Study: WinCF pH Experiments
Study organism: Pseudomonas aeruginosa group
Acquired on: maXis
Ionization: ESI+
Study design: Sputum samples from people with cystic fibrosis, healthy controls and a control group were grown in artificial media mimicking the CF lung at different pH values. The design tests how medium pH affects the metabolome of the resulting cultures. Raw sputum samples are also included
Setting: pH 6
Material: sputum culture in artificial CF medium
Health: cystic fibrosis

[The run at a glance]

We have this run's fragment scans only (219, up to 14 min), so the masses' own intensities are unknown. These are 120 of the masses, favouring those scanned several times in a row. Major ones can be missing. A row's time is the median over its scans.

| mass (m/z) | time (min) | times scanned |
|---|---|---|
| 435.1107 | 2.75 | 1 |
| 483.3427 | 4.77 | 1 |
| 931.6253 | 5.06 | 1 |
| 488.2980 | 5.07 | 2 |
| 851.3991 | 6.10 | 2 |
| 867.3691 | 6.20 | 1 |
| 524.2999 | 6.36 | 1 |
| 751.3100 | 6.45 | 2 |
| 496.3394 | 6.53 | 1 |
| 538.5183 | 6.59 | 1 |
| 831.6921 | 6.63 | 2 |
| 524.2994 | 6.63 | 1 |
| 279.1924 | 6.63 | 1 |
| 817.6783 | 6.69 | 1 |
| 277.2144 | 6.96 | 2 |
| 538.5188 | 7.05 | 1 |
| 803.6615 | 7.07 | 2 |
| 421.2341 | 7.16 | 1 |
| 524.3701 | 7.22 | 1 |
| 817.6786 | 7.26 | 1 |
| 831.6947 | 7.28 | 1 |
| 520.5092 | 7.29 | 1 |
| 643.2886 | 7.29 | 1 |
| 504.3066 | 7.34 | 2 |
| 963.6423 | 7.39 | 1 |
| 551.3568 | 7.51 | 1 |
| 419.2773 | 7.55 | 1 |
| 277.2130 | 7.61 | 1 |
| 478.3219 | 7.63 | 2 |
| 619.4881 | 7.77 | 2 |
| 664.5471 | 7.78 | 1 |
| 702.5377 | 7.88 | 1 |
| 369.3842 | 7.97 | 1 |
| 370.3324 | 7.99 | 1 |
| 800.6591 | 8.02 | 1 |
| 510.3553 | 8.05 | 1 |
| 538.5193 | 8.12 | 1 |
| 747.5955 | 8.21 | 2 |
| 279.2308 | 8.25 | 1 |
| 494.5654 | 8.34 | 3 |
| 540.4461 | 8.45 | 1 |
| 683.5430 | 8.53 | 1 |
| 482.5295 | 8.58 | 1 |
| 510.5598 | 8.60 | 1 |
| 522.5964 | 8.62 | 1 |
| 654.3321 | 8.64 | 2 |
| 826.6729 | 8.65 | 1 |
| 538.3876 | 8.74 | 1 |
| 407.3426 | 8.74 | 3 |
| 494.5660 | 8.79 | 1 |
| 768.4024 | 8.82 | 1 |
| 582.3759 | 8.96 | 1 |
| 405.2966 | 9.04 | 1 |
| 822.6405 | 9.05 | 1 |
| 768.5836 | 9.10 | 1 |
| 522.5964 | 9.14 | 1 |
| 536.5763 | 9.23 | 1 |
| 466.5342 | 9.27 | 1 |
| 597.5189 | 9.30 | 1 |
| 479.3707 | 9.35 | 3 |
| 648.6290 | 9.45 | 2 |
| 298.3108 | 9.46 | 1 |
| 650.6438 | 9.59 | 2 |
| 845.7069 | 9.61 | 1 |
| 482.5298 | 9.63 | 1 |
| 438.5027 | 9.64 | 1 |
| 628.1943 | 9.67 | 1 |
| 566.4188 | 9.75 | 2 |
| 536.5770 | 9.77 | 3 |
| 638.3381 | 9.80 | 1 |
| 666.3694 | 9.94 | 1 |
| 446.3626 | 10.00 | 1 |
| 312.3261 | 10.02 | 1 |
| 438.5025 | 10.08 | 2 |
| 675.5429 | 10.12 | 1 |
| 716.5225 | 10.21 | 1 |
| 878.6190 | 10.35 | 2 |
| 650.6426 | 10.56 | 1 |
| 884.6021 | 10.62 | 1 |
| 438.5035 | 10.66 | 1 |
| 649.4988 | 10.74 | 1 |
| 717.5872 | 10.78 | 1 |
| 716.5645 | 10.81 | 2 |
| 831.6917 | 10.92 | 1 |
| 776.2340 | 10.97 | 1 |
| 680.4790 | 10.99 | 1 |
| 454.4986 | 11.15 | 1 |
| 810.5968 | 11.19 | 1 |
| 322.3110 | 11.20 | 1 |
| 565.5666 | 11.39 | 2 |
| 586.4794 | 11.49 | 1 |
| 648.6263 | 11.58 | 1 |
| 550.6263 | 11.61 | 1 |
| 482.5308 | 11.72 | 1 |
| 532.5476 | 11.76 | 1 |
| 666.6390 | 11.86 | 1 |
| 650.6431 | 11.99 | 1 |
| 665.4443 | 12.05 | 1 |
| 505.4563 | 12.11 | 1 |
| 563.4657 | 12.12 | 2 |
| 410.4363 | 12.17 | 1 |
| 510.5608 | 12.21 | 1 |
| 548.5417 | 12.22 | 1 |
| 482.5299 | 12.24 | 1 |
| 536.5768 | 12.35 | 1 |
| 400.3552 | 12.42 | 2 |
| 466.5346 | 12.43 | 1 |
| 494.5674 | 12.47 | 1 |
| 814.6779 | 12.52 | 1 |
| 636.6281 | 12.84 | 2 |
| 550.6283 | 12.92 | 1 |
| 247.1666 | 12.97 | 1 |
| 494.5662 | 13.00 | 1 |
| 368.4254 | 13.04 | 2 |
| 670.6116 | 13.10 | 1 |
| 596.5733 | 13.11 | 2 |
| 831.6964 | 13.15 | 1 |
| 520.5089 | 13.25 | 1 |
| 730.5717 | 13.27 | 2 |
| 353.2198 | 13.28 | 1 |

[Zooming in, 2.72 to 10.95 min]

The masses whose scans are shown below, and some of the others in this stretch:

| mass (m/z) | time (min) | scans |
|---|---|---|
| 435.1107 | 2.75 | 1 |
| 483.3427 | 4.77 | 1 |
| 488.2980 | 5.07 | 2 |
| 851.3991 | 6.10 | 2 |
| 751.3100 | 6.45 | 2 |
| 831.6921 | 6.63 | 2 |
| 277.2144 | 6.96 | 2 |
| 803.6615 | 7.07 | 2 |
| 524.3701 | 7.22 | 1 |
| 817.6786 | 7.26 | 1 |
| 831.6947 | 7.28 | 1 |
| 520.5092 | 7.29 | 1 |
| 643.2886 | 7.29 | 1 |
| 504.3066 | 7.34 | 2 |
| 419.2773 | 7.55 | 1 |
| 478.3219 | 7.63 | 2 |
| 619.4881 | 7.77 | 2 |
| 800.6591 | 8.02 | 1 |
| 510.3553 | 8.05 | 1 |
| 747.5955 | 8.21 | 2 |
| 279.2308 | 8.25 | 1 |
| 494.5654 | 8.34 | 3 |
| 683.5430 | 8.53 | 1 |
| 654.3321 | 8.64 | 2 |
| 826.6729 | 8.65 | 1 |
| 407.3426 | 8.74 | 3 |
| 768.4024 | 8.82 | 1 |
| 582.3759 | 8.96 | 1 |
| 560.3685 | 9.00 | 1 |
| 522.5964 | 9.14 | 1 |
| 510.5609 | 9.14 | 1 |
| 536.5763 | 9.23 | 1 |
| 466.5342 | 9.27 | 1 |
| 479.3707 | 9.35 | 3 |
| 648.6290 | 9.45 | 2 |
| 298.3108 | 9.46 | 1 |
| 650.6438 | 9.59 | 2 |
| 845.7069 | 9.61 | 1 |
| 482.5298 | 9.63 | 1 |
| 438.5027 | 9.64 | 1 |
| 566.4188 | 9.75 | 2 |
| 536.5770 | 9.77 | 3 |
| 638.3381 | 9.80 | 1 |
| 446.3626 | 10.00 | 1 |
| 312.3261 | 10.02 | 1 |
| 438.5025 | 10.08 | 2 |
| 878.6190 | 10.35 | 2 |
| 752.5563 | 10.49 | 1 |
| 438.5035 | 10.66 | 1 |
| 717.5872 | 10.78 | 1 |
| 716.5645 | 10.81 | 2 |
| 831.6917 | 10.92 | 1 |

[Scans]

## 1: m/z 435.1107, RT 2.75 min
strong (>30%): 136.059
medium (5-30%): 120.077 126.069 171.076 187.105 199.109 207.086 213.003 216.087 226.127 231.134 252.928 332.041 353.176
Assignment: Low-mass fragments fit 171.076 C7H11N2O3+.

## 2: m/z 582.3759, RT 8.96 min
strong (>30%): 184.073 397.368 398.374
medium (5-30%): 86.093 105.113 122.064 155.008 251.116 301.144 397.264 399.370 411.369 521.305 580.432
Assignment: Tentative composition C28H57NO9P+. (p = 0.79).
Annotated peaks:
  m/z 251.116 C13H17NO4+•
  m/z 301.144 C18H21O4+
  m/z 397.368 C25H49O3+

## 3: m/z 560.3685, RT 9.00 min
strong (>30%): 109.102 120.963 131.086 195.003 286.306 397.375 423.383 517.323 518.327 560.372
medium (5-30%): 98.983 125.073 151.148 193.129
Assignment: Tentatively the lipid PE O-22:0 (C27H56NO7P, [M+Na]+).

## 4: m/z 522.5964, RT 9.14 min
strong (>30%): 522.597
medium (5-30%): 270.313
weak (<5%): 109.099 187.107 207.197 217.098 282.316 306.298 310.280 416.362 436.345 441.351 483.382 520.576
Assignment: Tentative composition C36H76N+.

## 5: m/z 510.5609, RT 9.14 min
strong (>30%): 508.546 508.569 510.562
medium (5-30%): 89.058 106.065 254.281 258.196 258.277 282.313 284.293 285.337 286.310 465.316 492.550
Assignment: Tentative composition C34H72NO+.

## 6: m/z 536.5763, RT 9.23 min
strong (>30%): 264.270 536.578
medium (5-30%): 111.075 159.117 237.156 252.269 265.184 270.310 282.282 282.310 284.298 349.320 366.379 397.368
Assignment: Tentative composition C36H74NO+. A better scan would help confirm this.

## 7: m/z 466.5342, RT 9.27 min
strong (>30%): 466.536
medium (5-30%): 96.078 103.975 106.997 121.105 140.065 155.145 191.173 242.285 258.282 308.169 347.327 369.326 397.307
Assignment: Tentative composition C32H68N+.

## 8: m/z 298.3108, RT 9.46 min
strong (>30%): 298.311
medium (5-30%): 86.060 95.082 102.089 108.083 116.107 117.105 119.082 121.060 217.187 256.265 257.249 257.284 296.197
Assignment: Tentative composition C19H40NO+.

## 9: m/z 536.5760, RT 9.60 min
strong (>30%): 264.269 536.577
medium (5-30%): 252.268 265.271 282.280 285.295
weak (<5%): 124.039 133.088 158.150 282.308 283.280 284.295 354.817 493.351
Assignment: Tentative composition C36H74NO+. A better scan would help confirm this. (p = 0.78).
Annotated peaks:
  m/z 252.268 C17H34N+
  m/z 264.269 C18H34N+
  m/z 282.280 C18H36NO+
  m/z 284.295 C18H38NO+
  m/z 536.577 C36H74NO+ precursor
Candidates for C36H73NO [M+H]+, with the chance of each:
  N-octadecyloctadecanamide, CCCCCCCCCCCCCCCCCCNC(=O)CCCCCCCCCCCCCCCCC: 15%
  16-methyl-N-(16-methylheptadecyl)heptadecanamide, CC(C)CCCCCCCCCCCCCCCNC(=O)CCCCCCCCCCCCCCC(C)C: 4%
  not listed: 81%

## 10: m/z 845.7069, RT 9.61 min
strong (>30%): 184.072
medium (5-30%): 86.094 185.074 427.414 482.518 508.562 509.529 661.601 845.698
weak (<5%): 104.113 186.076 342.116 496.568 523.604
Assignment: Tentative composition C48H98N2O7P+. (p = 0.58).
Annotated peaks:
  m/z 509.529 C34H69O2+

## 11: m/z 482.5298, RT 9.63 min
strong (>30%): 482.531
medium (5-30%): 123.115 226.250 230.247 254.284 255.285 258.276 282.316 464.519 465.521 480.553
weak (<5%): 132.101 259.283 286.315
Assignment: The ion is C32H68NO+. A better scan would help confirm this.

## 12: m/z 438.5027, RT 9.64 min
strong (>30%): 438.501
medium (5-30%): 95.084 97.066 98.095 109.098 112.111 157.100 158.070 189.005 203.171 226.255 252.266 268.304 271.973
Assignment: Tentative composition C30H64N+. A better scan would help confirm this. Some main peaks are unassigned, so the spectrum may be mixed.

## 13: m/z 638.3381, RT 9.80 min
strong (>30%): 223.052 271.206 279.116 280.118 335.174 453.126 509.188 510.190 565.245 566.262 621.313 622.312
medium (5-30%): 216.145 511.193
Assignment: Tentative composition C33H54NO7P2+. Another ion of the same compound would help confirm this. (p = 0.87).
Annotated peaks:
  m/z 223.052 C11H12O3P+
  m/z 271.206 C19H27O+
  m/z 279.116 C22H15+
  m/z 335.174 C12H33O6P2+
  m/z 509.188 C25H35O7P2+
  m/z 565.245 C29H43O7P2+
  m/z 621.313 C33H51O7P2+

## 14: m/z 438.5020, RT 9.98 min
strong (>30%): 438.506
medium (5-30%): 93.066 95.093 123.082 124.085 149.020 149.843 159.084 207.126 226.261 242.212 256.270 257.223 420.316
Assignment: Tentative composition C30H64N+. A better scan would help confirm this.

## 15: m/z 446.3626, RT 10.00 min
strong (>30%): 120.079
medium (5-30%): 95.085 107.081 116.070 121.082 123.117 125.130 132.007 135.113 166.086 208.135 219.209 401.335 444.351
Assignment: The ion is C28H48NO3+.

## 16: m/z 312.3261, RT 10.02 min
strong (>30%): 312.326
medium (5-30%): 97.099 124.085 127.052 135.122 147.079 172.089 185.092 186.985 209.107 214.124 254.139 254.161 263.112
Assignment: Tentative composition C20H42NO+. A better scan would help confirm this. Some main peaks are unassigned, so the spectrum may be mixed.

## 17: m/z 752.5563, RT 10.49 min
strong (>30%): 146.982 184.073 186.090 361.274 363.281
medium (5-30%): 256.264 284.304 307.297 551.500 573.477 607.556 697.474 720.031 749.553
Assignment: Tentative composition C43H79NO7P+. A better scan would help confirm this.

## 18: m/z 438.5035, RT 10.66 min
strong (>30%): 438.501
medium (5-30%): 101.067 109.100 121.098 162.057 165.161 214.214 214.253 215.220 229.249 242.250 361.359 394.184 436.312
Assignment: Tentative composition C30H64N+.

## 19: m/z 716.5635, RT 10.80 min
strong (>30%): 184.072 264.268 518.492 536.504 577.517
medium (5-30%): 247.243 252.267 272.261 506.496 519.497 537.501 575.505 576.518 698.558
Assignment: No confident match or formula.

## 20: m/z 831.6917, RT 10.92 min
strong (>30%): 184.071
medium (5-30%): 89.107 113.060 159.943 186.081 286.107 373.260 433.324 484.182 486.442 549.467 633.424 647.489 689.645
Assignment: Tentative composition C47H96N2O7P+. A better scan would help confirm this.

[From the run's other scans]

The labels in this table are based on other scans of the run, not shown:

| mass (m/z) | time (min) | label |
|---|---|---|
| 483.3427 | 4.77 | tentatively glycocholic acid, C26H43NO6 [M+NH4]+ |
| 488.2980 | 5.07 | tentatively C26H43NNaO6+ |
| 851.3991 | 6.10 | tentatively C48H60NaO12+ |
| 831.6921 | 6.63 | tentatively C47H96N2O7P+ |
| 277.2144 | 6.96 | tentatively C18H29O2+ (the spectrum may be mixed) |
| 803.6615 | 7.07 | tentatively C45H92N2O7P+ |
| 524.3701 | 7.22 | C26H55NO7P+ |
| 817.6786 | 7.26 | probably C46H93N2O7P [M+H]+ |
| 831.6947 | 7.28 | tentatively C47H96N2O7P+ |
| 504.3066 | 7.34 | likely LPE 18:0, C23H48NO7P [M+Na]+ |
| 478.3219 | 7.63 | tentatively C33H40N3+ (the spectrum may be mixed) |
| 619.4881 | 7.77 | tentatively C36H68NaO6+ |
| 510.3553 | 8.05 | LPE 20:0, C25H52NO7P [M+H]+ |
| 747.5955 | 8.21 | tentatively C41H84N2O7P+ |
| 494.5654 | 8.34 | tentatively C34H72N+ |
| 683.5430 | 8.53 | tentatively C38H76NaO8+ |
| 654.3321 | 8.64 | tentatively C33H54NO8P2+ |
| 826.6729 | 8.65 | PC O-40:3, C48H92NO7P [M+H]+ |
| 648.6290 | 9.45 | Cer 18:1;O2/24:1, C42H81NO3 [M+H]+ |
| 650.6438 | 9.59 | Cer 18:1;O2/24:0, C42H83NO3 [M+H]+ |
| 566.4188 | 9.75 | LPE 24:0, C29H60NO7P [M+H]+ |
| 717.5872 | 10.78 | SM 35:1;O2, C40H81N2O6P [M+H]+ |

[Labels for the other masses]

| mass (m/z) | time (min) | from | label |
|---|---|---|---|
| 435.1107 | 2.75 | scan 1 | not assigned |
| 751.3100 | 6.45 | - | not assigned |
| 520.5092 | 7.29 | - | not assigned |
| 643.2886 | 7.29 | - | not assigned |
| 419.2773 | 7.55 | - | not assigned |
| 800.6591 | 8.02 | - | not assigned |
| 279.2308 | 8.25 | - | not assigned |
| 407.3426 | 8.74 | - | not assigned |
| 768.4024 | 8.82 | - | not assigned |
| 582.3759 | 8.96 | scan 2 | tentatively C28H57NO9P+ |
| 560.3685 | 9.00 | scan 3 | tentatively PE O-22:0, C27H56NO7P [M+Na]+ |
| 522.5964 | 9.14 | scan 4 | tentatively C36H76N+ |
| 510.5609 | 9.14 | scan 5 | tentatively C34H72NO+ |
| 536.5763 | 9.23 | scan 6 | tentatively C36H74NO+ |
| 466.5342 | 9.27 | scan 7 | tentatively C32H68N+ |
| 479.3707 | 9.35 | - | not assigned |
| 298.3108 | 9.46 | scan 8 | tentatively C19H40NO+ |
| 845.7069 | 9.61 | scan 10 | tentatively C48H98N2O7P+ |
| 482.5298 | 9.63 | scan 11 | probably C32H68NO+ |
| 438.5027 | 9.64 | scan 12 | tentatively C30H64N+ (the spectrum may be mixed) |
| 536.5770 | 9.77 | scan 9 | tentatively C36H74NO+ |
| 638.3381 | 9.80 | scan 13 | tentatively C33H54NO7P2+ |
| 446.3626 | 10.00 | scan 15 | probably C28H48NO3+ |
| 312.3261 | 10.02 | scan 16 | tentatively C20H42NO+ (the spectrum may be mixed) |
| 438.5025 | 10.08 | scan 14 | tentatively C30H64N+ |
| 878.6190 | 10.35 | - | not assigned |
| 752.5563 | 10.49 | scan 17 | tentatively C43H79NO7P+ |
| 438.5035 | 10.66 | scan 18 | tentatively C30H64N+ |
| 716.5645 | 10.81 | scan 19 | not assigned |
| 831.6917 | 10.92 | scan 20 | tentatively C47H96N2O7P+ |